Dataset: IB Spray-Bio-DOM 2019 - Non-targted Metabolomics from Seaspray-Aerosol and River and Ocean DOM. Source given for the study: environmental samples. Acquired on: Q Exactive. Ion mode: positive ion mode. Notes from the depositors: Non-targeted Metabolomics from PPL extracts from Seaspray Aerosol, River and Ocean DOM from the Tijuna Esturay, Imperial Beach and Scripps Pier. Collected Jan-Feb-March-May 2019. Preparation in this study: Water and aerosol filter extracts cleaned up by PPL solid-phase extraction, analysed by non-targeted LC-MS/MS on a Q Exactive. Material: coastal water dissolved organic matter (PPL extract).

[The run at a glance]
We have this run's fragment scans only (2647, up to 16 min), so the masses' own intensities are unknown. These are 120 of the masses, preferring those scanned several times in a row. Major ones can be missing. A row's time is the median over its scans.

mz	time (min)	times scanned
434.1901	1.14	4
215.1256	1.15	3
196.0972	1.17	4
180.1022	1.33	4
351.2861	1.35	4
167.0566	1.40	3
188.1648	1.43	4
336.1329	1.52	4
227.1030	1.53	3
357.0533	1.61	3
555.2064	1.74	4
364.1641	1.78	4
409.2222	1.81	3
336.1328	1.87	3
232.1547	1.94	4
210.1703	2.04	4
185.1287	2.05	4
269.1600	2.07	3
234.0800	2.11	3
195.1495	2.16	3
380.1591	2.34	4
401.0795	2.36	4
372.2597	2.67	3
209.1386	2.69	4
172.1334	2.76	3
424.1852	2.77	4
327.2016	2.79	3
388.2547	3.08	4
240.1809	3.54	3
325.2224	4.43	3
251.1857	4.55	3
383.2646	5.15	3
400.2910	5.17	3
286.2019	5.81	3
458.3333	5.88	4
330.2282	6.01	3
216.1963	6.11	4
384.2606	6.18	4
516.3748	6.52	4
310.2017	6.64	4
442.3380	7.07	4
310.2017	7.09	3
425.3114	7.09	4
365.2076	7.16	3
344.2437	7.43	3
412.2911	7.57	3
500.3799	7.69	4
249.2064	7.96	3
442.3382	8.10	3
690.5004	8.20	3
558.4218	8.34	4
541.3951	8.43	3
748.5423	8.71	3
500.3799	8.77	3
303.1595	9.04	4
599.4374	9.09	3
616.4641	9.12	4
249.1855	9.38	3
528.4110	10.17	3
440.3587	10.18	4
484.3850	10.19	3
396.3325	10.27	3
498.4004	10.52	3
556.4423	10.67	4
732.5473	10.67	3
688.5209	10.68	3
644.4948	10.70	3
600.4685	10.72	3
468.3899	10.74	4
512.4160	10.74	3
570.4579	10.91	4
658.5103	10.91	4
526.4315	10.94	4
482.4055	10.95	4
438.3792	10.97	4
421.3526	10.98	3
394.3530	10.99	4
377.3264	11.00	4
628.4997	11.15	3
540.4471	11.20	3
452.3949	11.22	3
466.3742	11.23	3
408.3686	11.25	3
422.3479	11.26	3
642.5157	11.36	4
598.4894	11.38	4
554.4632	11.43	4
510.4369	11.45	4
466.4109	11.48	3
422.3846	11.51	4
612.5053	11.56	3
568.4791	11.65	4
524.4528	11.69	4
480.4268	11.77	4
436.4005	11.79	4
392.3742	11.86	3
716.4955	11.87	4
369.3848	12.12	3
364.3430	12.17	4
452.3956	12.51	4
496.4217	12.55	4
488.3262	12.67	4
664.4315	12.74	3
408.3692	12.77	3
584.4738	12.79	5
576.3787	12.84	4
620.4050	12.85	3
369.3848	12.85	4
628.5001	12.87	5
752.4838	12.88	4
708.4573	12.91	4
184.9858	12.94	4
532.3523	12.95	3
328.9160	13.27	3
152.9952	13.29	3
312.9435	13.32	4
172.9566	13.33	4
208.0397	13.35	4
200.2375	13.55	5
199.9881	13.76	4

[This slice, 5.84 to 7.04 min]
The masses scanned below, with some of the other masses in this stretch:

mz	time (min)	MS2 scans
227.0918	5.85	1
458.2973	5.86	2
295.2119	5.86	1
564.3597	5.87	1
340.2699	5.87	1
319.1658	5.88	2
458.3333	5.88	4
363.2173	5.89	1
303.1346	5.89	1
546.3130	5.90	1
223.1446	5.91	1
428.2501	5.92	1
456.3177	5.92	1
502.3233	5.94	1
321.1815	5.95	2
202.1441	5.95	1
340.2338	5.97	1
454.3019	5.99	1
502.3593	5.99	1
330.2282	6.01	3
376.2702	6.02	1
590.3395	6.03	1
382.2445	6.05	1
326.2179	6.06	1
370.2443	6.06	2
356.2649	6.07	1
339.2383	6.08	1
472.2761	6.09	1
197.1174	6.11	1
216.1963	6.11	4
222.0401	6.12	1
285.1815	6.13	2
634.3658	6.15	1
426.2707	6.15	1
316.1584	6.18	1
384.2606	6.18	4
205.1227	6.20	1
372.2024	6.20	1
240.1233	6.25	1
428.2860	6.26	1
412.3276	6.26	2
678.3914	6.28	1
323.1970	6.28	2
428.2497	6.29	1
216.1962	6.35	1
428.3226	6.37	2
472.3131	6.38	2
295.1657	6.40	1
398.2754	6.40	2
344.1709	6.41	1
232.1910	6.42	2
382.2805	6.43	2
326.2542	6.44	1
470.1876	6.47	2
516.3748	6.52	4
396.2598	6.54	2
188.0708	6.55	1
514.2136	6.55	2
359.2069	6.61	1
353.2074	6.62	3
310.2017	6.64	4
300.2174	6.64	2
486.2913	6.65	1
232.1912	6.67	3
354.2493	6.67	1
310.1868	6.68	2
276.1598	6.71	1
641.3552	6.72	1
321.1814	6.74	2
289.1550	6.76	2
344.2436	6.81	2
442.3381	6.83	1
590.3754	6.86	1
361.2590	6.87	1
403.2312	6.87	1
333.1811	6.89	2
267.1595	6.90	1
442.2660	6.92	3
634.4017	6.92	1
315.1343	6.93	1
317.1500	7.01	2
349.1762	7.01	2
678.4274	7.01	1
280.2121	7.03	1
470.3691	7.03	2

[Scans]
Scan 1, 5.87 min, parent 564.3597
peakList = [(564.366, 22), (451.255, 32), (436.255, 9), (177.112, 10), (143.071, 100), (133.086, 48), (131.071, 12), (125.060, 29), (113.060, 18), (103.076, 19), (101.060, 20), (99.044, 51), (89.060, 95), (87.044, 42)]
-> C24H54NO13+; most likely C24H50O13 as [M+NH4]+. No structure assigned.
Annotated peaks: 87.044 C4H7O2+; 89.060 C4H9O2+; 99.044 C5H7O2+; 101.060 C5H9O2+; 103.076 C5H11O2+; 113.060 C6H9O2+; 125.060 C7H9O2+; 131.071 C6H11O3+; 143.071 C7H11O3+; 177.112 C8H17O4+; 451.255 C21H39O10+; 564.366 C24H54NO13+ (precursor)
Structure candidates for C24H50O13 [M+NH4]+, most likely first: dodecaethylene glycol, OCCOCCOCCOCCOCCOCCOCCOCCOCCOCCOCCOCCO (20%); none of these (80%)

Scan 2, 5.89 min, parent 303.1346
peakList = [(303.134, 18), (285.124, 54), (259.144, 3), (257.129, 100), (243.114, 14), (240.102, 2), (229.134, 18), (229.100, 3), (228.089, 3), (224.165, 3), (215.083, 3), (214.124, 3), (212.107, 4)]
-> The ion is C16H19N2O4+.
Annotated peaks: 212.107 C14H14NO+ (C2H5NO3 lost); 229.134 C14H17N2O+ (C2H2O3 lost); 243.114 C14H15N2O2+ (C2H4O2 lost); 257.129 C15H17N2O2+ (CH2O2 lost); 285.124 C16H17N2O3+ (H2O lost); 303.134 C16H19N2O4+ (precursor)

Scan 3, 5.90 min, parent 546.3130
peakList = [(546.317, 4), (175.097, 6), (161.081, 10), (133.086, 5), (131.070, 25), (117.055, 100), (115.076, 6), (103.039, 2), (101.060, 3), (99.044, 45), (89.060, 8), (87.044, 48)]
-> C23H48NO13+; most likely C23H44O13 as [M+NH4]+. No structure assigned.
Annotated peaks: 87.044 C4H7O2+; 89.060 C4H9O2+; 99.044 C5H7O2+; 115.076 C6H11O2+; 117.055 C5H9O3+; 131.070 C6H11O3+; 161.081 C7H13O4+; 175.097 C8H15O4+; 546.317 C23H48NO13+ (precursor)
Structure candidates for C23H44O13 [M+NH4]+, most likely first: COC(=O)CCOCCOCCOCCOCCOCCOCCOCCOCCOCCC(=O)O (18%); COC(=O)CCOCCOCCOCCOCCOCCOCCOCCOCCOCC(=O)OC (6%); none of these (76%)

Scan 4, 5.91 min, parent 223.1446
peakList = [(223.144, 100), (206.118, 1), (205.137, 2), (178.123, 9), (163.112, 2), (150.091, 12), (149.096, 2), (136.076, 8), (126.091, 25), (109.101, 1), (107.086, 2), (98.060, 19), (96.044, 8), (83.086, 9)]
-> The ion is C12H19N2O2+.
Annotated peaks: 83.086 C6H11+; 96.044 C5H6NO+; 98.060 C5H8NO+; 107.086 C8H11+; 109.101 C8H13+; 126.091 C7H12NO+ (C5H7NO lost); 136.076 C8H10NO+ (C4H9NO lost); 149.096 C10H13O+ (C2H6N2O lost); 150.091 C9H12NO+ (C3H7NO lost); 163.112 C11H15O+ (CH4N2O lost); 178.123 C11H16NO+ (CH3NO lost); 206.118 C12H16NO2+ (NH3 lost); 223.144 C12H19N2O2+ (precursor)

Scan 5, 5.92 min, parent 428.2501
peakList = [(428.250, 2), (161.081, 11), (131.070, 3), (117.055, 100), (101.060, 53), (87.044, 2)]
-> C18H38NO10+; most likely C18H34O10 as [M+NH4]+. No structure assigned.
Annotated peaks: 101.060 C5H9O2+; 117.055 C5H9O3+; 161.081 C7H13O4+; 428.250 C18H38NO10+ (precursor)
Structure candidates for C18H34O10 [M+NH4]+, most likely first: COC(=O)COCCOCCOCCOCCOCCOCCOCC(C)=O (in silico) (7%); CCOC(=O)CCOCCOCCOCCOCCOCCOCC(=O)OC (6%); none of these (87%)

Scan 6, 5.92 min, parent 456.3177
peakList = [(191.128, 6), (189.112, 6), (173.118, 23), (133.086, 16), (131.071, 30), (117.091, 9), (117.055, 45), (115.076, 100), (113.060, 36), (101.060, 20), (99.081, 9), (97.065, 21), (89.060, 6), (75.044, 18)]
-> C21H46NO9+; most likely C21H42O9 as [M+NH4]+. No structure assigned.
Annotated peaks: 75.044 C3H7O2+; 89.060 C4H9O2+; 97.065 C6H9O+; 99.081 C6H11O+; 101.060 C5H9O2+; 113.060 C6H9O2+; 115.076 C6H11O2+; 117.055 C5H9O3+; 117.091 C6H13O2+; 131.071 C6H11O3+; 173.118 C9H17O3+; 189.112 C9H17O4+; 191.128 C9H19O4+

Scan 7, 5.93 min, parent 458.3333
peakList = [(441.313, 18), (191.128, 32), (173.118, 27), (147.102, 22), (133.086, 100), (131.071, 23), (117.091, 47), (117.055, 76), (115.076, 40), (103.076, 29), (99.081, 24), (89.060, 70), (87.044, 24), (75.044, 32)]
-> C21H48NO9+; most likely C21H44O9 as [M+NH4]+. No structure assigned.
Annotated peaks: 75.044 C3H7O2+; 87.044 C4H7O2+; 89.060 C4H9O2+; 99.081 C6H11O+; 103.076 C5H11O2+; 115.076 C6H11O2+; 117.055 C5H9O3+; 117.091 C6H13O2+; 131.071 C6H11O3+; 147.102 C7H15O3+; 173.118 C9H17O3+; 191.128 C9H19O4+

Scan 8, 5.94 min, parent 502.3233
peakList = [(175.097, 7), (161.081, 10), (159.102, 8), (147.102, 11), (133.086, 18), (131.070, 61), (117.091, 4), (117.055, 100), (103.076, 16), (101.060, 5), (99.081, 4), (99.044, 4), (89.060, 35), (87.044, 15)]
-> C22H48NO11+; most likely C22H44O11 as [M+NH4]+. No structure assigned.
Annotated peaks: 87.044 C4H7O2+; 89.060 C4H9O2+; 99.081 C6H11O+; 101.060 C5H9O2+; 103.076 C5H11O2+; 117.055 C5H9O3+; 131.070 C6H11O3+; 147.102 C7H15O3+; 159.102 C8H15O3+; 161.081 C7H13O4+; 175.097 C8H15O4+
Structure candidates for C22H44O11 [M+NH4]+, most likely first: COC(=O)COCCOCCOCCOCCOCCOCCOCCOCCOC(C)C (23%); CCOCCOCCOCCOCCOCCOCCOCCOCCOCCC(=O)OC (18%); CCOC(=O)CCOCCOCCOCCOCCOCCOCCOCCOCCOC (9%); none of these (50%)

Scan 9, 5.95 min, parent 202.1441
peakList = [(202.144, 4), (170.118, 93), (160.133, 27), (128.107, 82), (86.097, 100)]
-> C10H20NO3+; most likely C10H19NO3 as [M+H]+. No structure assigned. Likely class: Carboxylic acids and derivatives.
Annotated peaks: 86.097 C5H12N+; 128.107 C7H14NO+ (C3H6O2 lost); 160.133 C8H18NO2+ (C2H2O lost); 170.118 C9H16NO2+ (CH4O lost); 202.144 C10H20NO3+ (precursor)

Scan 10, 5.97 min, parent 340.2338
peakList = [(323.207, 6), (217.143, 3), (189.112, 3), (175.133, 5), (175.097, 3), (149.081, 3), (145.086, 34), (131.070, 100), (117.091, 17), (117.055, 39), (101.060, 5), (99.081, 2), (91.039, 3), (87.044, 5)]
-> C15H34NO7+; most likely C15H30O7 as [M+NH4]+. No structure assigned.
Annotated peaks: 87.044 C4H7O2+; 101.060 C5H9O2+; 117.055 C5H9O3+; 117.091 C6H13O2+; 131.070 C6H11O3+; 145.086 C7H13O3+; 175.133 C9H19O3+; 323.207 C15H31O7+ (NH3 lost)

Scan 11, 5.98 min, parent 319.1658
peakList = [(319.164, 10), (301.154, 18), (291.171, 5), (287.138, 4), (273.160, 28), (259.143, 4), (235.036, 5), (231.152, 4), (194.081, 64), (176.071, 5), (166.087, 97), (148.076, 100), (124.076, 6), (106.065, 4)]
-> C17H23N2O4+; most likely C17H22N2O4 as [M+H]+. No structure assigned.
Annotated peaks: 124.076 C7H10NO+; 148.076 C9H10NO+; 166.087 C9H12NO2+; 176.071 C10H10NO2+; 194.081 C10H12NO3+; 273.160 C16H21N2O2+ (CH2O2 lost); 291.171 C16H23N2O3+ (CO lost); 301.154 C17H21N2O3+ (H2O lost); 319.164 C17H23N2O4+ (precursor)

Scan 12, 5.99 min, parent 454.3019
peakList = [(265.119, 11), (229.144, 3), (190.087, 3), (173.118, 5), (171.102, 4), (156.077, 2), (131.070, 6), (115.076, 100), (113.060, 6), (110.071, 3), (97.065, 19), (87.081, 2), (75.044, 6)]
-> Ion formula probably C21H44NO9+.
Annotated peaks: 75.044 C3H7O2+; 97.065 C6H9O+; 113.060 C6H9O2+; 115.076 C6H11O2+; 131.070 C6H11O3+; 173.118 C9H17O3+

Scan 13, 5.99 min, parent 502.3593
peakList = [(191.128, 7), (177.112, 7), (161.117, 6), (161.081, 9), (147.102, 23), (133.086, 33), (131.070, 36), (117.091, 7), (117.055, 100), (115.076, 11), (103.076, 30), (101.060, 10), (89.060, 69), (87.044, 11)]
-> C23H52NO10+; most likely C23H48O10 as [M+NH4]+. No structure assigned. Likely class: Organooxygen compounds.
Annotated peaks: 87.044 C4H7O2+; 89.060 C4H9O2+; 101.060 C5H9O2+; 103.076 C5H11O2+; 115.076 C6H11O2+; 117.055 C5H9O3+; 117.091 C6H13O2+; 131.070 C6H11O3+; 147.102 C7H15O3+; 161.081 C7H13O4+; 161.117 C8H17O3+; 177.112 C8H17O4+; 191.128 C9H19O4+

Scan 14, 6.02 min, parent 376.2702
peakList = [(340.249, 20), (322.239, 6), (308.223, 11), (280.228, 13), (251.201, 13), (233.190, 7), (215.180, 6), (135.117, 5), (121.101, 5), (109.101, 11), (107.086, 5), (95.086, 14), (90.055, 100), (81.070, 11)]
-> C19H38NO6+; most likely C19H37NO6 as [M+H]+. No structure assigned. Likely class: Carboxylic acids and derivatives.
Annotated peaks: 81.070 C6H9+; 90.055 C3H8NO2+; 95.086 C7H11+; 107.086 C8H11+; 109.101 C8H13+; 121.101 C9H13+; 135.117 C10H15+; 215.180 C16H23+; 233.190 C16H25O+; 251.201 C16H27O2+; 280.228 C17H30NO2+; 308.223 C18H30NO3+; 322.239 C19H32NO3+ (3 H2O lost); 340.249 C19H34NO4+ (2 H2O lost)

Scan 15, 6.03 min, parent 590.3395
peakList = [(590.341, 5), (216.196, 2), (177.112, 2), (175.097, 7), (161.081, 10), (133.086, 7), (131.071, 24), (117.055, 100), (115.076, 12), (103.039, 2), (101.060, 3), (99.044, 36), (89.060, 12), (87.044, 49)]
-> C25H52NO14+; most likely C25H48O14 as [M+NH4]+. No structure assigned.
Annotated peaks: 87.044 C4H7O2+; 89.060 C4H9O2+; 99.044 C5H7O2+; 115.076 C6H11O2+; 117.055 C5H9O3+; 131.071 C6H11O3+; 161.081 C7H13O4+; 175.097 C8H15O4+; 590.341 C25H52NO14+ (precursor)
Structure candidates for C25H48O14 [M+NH4]+, most likely first: COC(=O)CCOCCOCCOCCOCCOCCOCCOCCOCCOCCOCCC(=O)O (26%); CC(=O)OCCOCCOCCOCCOCCOCCOCCOCCOCCOCCOCCC(=O)O (5%); COC(=O)CCOCCOCCOCCOCCOCCOCCOCCOCCOCCOCC(=O)OC (3%); none of these (66%)

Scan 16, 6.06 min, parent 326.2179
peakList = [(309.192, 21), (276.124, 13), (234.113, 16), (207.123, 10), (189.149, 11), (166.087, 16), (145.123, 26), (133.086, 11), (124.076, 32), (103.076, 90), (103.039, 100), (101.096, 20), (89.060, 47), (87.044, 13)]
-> The ion is C14H32NO7+.
Annotated peaks: 87.044 C4H7O2+; 89.060 C4H9O2+; 101.096 C6H13O+; 103.039 C4H7O3+; 103.076 C5H11O2+; 145.123 C8H17O2+; 166.087 C9H12NO2+; 189.149 C10H21O3+; 207.123 C9H19O5+; 309.192 C14H29O7+ (NH3 lost)

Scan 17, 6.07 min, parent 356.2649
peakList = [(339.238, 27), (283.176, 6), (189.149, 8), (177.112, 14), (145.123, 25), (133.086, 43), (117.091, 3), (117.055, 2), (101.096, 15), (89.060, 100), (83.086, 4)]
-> Likely CCCCOCCOCCOCCOCCOCCOCCO (C16H34O7, [M+NH4]+).
Annotated peaks: 89.060 C4H9O2+ (piece *CCOCCO); 101.096 C6H13O+ (piece *CCOCCCC); 145.123 C8H17O2+ (piece *CCOCCOCCCC); 177.112 C8H17O4+ (piece *CCOCCOCCOCCO); 189.149 C10H21O3+ (piece *CCOCCOCCOCCCC); 283.176 C12H27O7+ (piece *OCCOCCOCCOCCOCCOCCO); 339.238 C16H35O7+ (NH3 lost)
Structure candidates for C16H34O7 [M+NH4]+, most likely first: CCCCOCCOCCOCCOCCOCCOCCO (70%); CC(C)COCCOCCOCCOCCOCCOCCO (3%); none of these (27%)

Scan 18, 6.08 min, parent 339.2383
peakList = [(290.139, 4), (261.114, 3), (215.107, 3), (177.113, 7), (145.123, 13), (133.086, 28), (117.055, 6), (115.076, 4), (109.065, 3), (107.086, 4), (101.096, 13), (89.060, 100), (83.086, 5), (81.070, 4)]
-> Comes out with scan 17, and together they fit one molecule, C16H34O7, as [M+NH4]+ there and [M+H]+ here. That would make the ion C16H35O7+.
Annotated peaks: 83.086 C6H11+; 89.060 C4H9O2+; 101.096 C6H13O+; 115.076 C6H11O2+; 117.055 C5H9O3+; 145.123 C8H17O2+; 177.113 C8H17O4+

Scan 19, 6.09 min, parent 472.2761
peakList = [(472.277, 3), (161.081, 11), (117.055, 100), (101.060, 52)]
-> C20H42NO11+; most likely C20H38O11 as [M+NH4]+. No structure assigned.
Annotated peaks: 101.060 C5H9O2+; 117.055 C5H9O3+; 161.081 C7H13O4+; 472.277 C20H42NO11+ (precursor)
Structure candidates for C20H38O11 [M+NH4]+, most likely first: CCOC(=O)CCOCCOCCOCCOCCOCCOCCOCC(=O)OC (12%); COC(=O)COCCOCCOCCOCCOCCOCCOCCOCC(C)=O (in silico) (5%); COC(=O)CCCOCCOCCOCCOCCOCCOCCOCC(=O)OC (in silico) (3%); none of these (80%)

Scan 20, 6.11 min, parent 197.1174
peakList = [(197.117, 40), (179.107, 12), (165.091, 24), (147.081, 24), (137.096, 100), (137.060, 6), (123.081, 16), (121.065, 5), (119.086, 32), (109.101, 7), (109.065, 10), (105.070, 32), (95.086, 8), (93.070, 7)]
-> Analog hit: Methyl jasmonate | CCC=CCC1C(=O)CCC1CC(=O)OC | [M+H]+ | delta -28.0313 | -C2H4. So [M+H]+ of C11H16O3. Treat the relationship as a lead only.
Annotated peaks: 93.070 C7H9+; 95.086 C7H11+; 105.070 C8H9+ (C3H8O3 lost); 109.065 C7H9O+ (C4H8O2 lost); 109.101 C8H13+ (C3H4O3 lost); 119.086 C9H11+ (C2H6O3 lost); 121.065 C8H9O+ (C3H8O2 lost); 123.081 C8H11O+ (C3H6O2 lost); 137.060 C8H9O2+ (C3H8O lost); 137.096 C9H13O+ (C2H4O2 lost); 147.081 C10H11O+; 165.091 C10H13O2+ (CH4O lost); 179.107 C11H15O2+ (H2O lost); 197.117 C11H17O3+ (precursor)

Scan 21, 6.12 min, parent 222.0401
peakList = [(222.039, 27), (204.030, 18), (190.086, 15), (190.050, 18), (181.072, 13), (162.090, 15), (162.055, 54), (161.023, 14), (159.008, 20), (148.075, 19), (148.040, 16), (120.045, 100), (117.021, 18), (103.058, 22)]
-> The ion is C10H8NO5+.
Annotated peaks: 120.045 C7H6NO+; 148.040 C8H6NO2+ (C2H2O3 lost); 161.023 C9H5O3+ (CH3NO2 lost); 204.030 C10H6NO4+ (H2O lost); 222.039 C10H8NO5+ (precursor)

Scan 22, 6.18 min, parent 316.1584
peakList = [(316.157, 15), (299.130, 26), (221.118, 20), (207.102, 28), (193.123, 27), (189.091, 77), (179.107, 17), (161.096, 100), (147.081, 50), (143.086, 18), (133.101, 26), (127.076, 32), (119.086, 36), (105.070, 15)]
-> The ion is best explained as C15H26NO4S+.
Annotated peaks: 105.070 C8H9+; 119.086 C9H11+; 127.076 C7H11O2+; 143.086 C11H11+; 147.081 C10H11O+; 161.096 C11H13O+; 179.107 C11H15O2+; 189.091 C12H13O2+; 193.123 C12H17O2+; 207.102 C12H15O3+; 221.118 C13H17O3+; 316.157 C15H26NO4S+ (precursor)

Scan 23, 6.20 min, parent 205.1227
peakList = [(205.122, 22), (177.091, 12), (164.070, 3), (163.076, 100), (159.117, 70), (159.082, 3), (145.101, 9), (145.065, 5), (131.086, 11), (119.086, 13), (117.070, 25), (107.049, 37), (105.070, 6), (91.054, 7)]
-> [M+H-H2O]+ of C13H18O3: 2-Hydroxyibuprofen, CC(C(=O)O)c1ccc(CC(C)(C)O)cc1. Likely class: Phenylpropanoic acids.
Annotated peaks: 91.054 C7H7+ benzyl/tropylium; 105.070 C8H9+; 107.049 C7H7O+ (C6H10O lost); 117.070 C9H9+ (C4H8O2 lost); 119.086 C9H11+ (C4H6O2 lost); 131.086 C10H11+ (C3H6O2 lost); 145.065 C10H9O+ (C3H8O lost); 145.101 C11H13+ (C2H4O2 lost); 159.117 C12H15+ (CH2O2 lost); 163.076 C10H11O2+ (C3H6 lost); 177.091 C11H13O2+ (C2H4 lost); 205.122 C13H17O2+ (precursor)
Structure candidates for C13H18O3 [M+H-H2O]+, most likely first: 2-Hydroxyibuprofen, CC(C(=O)O)c1ccc(CC(C)(C)O)cc1 (92%); 1-Hydroxyibuprofen, CC(C(=O)O)c1ccc(C(O)C(C)C)cc1 (3%); none of these (5%)

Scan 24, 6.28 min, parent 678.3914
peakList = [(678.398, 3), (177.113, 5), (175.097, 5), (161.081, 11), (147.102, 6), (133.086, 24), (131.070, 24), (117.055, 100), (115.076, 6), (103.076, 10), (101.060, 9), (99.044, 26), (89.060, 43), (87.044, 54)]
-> C29H60NO16+; most likely C29H56O16 as [M+NH4]+. No structure assigned.
Annotated peaks: 87.044 C4H7O2+; 89.060 C4H9O2+; 99.044 C5H7O2+; 101.060 C5H9O2+; 103.076 C5H11O2+; 115.076 C6H11O2+; 117.055 C5H9O3+; 131.070 C6H11O3+; 147.102 C7H15O3+; 161.081 C7H13O4+; 175.097 C8H15O4+; 177.113 C8H17O4+; 678.398 C29H60NO16+ (precursor)
Structure candidates for C29H56O16 [M+NH4]+, most likely first: COC(=O)CCOCCOCCOCCOCCOCCOCCOCCOCCOCCOCCOCCOCC(=O)OC (37%); COC(=O)CCOCCOCCOCCOCCOCCOCCOCCOCCOCCOCCOCCOCCC(=O)O (25%); CC(=O)OCCOCCOCCOCCOCCOCCOCCOCCOCCOCCOCCOCCOCCC(=O)O (7%); COC(=O)COCCOCCOCCOCCOCCOCCOCCOCCOCCOCCOCCOCCOC(C)=O (4%); none of these (27%)

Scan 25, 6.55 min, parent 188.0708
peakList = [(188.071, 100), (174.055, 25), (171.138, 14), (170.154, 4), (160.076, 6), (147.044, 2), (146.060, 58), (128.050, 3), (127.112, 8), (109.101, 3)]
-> The ion is C11H10NO2+.
Annotated peaks: 128.050 C9H6N+ (C2H4O2 lost); 146.060 C9H8NO+ (C2H2O lost); 160.076 C10H10NO+ (CO lost); 174.055 C10H8NO2+ (CH2 lost); 188.071 C11H10NO2+ (precursor)

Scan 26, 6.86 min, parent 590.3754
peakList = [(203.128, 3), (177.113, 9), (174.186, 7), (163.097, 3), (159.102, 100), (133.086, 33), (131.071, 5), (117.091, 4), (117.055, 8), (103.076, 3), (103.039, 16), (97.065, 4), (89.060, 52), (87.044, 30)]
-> C26H56NO13+; most likely C26H52O13 as [M+NH4]+. No structure assigned.
Annotated peaks: 87.044 C4H7O2+; 89.060 C4H9O2+; 97.065 C6H9O+; 103.039 C4H7O3+; 117.055 C5H9O3+; 131.071 C6H11O3+; 159.102 C8H15O3+; 174.186 C10H24NO+; 177.113 C8H17O4+
Structure candidates for C26H52O13 [M+NH4]+, most likely first: CCCCOC(=O)COCCOCCOCCOCCOCCOCCOCCOCCOCCOCCO (in silico) (14%); none of these (86%)

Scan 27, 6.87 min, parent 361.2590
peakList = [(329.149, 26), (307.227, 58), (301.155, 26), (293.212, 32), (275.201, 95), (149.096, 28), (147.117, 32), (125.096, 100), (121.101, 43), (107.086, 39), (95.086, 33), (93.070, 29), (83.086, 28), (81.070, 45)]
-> C19H37O6+; most likely C19H36O6 as [M+H]+. No structure assigned. Likely class: Fatty Acyls.
Annotated peaks: 81.070 C6H9+; 83.086 C6H11+; 93.070 C7H9+; 95.086 C7H11+; 107.086 C8H11+; 121.101 C9H13+; 125.096 C8H13O+; 147.117 C11H15+; 149.096 C10H13O+; 275.201 C18H27O2+; 293.212 C18H29O3+; 307.227 C19H31O3+ (3 H2O lost)

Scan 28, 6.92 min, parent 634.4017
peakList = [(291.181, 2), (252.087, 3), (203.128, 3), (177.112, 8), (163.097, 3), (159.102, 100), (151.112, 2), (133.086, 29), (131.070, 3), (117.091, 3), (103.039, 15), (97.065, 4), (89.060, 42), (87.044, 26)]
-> C28H60NO14+; most likely C28H56O14 as [M+NH4]+. No structure assigned.
Annotated peaks: 87.044 C4H7O2+; 89.060 C4H9O2+; 97.065 C6H9O+; 103.039 C4H7O3+; 159.102 C8H15O3+; 177.112 C8H17O4+
Structure candidates for C28H56O14 [M+NH4]+, most likely first: CCCCOC(=O)COCCOCCOCCOCCOCCOCCOCCOCCOCCOCCOCCO (in silico) (14%); CC(C)(C)OC(=O)COCCOCCOCCOCCOCCOCCOCCOCCOCCOCCOCCO (4%); none of these (82%)

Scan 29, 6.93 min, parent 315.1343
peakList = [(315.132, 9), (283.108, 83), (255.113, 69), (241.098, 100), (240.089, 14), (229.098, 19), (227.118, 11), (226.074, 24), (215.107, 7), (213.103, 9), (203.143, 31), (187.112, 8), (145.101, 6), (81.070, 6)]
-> The ion is C17H19N2O4+.
Annotated peaks: 81.070 C6H9+; 145.101 C11H13+; 187.112 C13H15O+; 203.143 C14H19O+; 213.103 C13H13N2O+; 215.107 C14H15O2+; 226.074 C13H10N2O2+•; 227.118 C14H15N2O+ (C3H4O3 lost); 229.098 C13H13N2O2+ (C4H6O2 lost); 240.089 C14H12N2O2+•; 241.098 C14H13N2O2+ (C3H6O2 lost); 255.113 C15H15N2O2+ (C2H4O2 lost); 283.108 C16H15N2O3+ (CH4O lost); 315.132 C17H19N2O4+ (precursor)

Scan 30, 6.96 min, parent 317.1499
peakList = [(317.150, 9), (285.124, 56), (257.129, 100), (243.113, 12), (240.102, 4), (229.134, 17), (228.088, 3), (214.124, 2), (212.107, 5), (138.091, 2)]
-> The ion is C17H21N2O4+.
Annotated peaks: 212.107 C14H14NO+; 229.134 C14H17N2O+ (C3H4O3 lost); 240.102 C15H14NO2+ (C2H7NO2 lost); 243.113 C14H15N2O2+ (C3H6O2 lost); 257.129 C15H17N2O2+ (C2H4O2 lost); 285.124 C16H17N2O3+ (CH4O lost); 317.150 C17H21N2O4+ (precursor)

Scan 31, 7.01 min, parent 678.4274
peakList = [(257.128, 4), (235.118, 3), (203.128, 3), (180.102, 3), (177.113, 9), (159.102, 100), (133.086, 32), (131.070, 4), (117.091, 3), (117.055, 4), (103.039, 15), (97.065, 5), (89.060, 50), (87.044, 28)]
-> C30H64NO15+; most likely C30H60O15 as [M+NH4]+. No structure assigned.
Annotated peaks: 87.044 C4H7O2+; 89.060 C4H9O2+; 97.065 C6H9O+; 103.039 C4H7O3+; 117.055 C5H9O3+; 159.102 C8H15O3+; 177.113 C8H17O4+

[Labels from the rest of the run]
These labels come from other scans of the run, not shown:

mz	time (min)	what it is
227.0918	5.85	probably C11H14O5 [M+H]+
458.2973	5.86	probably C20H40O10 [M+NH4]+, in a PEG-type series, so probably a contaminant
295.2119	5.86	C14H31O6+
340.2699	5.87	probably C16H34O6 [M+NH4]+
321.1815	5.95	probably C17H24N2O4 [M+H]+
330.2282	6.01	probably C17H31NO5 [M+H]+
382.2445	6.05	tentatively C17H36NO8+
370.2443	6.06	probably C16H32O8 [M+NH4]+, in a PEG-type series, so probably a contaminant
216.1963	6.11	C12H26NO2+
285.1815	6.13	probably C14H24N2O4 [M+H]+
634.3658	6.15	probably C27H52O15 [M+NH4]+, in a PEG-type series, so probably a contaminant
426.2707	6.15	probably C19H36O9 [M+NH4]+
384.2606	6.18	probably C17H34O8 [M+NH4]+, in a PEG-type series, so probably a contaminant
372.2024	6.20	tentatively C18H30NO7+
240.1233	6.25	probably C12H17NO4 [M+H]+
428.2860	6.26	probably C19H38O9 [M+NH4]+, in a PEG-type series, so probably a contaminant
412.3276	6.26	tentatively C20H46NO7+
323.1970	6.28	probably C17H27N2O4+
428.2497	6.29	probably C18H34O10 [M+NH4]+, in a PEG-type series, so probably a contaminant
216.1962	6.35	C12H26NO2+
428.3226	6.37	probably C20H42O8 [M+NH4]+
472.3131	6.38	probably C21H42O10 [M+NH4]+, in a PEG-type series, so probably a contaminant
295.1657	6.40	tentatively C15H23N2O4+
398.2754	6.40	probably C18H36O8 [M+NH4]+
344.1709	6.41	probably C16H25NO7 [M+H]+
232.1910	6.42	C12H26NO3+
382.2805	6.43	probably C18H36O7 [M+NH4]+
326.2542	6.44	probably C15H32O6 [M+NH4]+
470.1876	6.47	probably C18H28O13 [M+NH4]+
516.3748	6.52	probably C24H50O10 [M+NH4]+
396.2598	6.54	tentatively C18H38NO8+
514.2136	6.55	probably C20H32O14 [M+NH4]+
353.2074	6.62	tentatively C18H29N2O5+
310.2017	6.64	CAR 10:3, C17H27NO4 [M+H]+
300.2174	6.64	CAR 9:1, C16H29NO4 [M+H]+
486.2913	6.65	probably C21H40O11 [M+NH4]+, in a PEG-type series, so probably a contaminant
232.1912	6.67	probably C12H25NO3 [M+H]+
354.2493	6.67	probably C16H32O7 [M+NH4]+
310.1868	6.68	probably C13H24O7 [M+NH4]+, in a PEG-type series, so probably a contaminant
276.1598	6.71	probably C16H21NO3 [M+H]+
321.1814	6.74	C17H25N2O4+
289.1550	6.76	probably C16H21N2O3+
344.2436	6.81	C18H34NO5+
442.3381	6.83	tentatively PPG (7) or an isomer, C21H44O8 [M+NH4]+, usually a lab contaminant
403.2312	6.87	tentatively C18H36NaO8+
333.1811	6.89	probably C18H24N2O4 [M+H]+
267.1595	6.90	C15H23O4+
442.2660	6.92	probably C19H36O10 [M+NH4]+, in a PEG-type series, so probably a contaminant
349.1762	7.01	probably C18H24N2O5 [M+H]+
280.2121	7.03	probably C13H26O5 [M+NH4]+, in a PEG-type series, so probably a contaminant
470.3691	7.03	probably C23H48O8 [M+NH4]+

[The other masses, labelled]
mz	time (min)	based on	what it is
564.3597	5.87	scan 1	probably C24H50O13 [M+NH4]+, in a PEG-type series, so probably a contaminant
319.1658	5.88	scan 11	probably C17H22N2O4 [M+H]+
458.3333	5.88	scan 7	probably C21H44O9 [M+NH4]+, in a PEG-type series, so probably a contaminant
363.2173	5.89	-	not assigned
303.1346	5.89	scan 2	C16H19N2O4+
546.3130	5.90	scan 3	probably C23H44O13 [M+NH4]+, in a PEG-type series, so probably a contaminant
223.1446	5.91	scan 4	C12H19N2O2+
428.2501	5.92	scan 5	probably C18H34O10 [M+NH4]+, in a PEG-type series, so probably a contaminant
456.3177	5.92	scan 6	probably C21H42O9 [M+NH4]+
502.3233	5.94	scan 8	probably C22H44O11 [M+NH4]+, in a PEG-type series, so probably a contaminant
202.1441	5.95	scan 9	probably C10H19NO3 [M+H]+
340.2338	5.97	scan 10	probably C15H30O7 [M+NH4]+, in a PEG-type series, so probably a contaminant
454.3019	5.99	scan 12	tentatively C21H44NO9+
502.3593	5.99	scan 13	probably C23H48O10 [M+NH4]+, in a PEG-type series, so probably a contaminant
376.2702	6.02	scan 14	probably C19H37NO6 [M+H]+
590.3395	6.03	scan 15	probably C25H48O14 [M+NH4]+, in a PEG-type series, so probably a contaminant
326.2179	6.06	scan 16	C14H32NO7+, in a PEG-type series, so probably a contaminant
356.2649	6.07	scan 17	likely CCCCOCCOCCOCCOCCOCCOCCO, C16H34O7 [M+NH4]+, usually a lab contaminant
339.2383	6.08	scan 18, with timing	probably [M+H]+ of the molecule that gives 356.2649 (likely CCCCOCCOCCOCCOCCOCCOCCO), usually a lab contaminant
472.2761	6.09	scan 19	probably C20H38O11 [M+NH4]+, in a PEG-type series, so probably a contaminant
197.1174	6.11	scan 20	probably C11H16O3 [M+H]+
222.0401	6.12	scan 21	C10H8NO5+
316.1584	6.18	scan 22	C15H26NO4S+
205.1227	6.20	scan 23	2-Hydroxyibuprofen, C13H18O3 [M+H-H2O]+
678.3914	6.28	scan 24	probably C29H56O16 [M+NH4]+, in a PEG-type series, so probably a contaminant
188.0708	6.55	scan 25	C11H10NO2+
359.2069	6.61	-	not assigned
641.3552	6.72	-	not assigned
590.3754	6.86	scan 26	probably C26H52O13 [M+NH4]+, in a PEG-type series, so probably a contaminant
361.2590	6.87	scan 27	probably C19H36O6 [M+H]+
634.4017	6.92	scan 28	probably C28H56O14 [M+NH4]+, in a PEG-type series, so probably a contaminant
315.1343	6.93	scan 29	C17H19N2O4+
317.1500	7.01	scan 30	C17H21N2O4+
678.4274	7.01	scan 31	probably C30H60O15 [M+NH4]+, in a PEG-type series, so probably a contaminant

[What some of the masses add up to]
- At 6.07 min, 2 masses probably come from one molecule, likely CCCCOCCOCCOCCOCCOCCOCCO (C16H34O7), usually a lab contaminant: 356.2649 [M+NH4]+ and 339.2383 [M+H]+.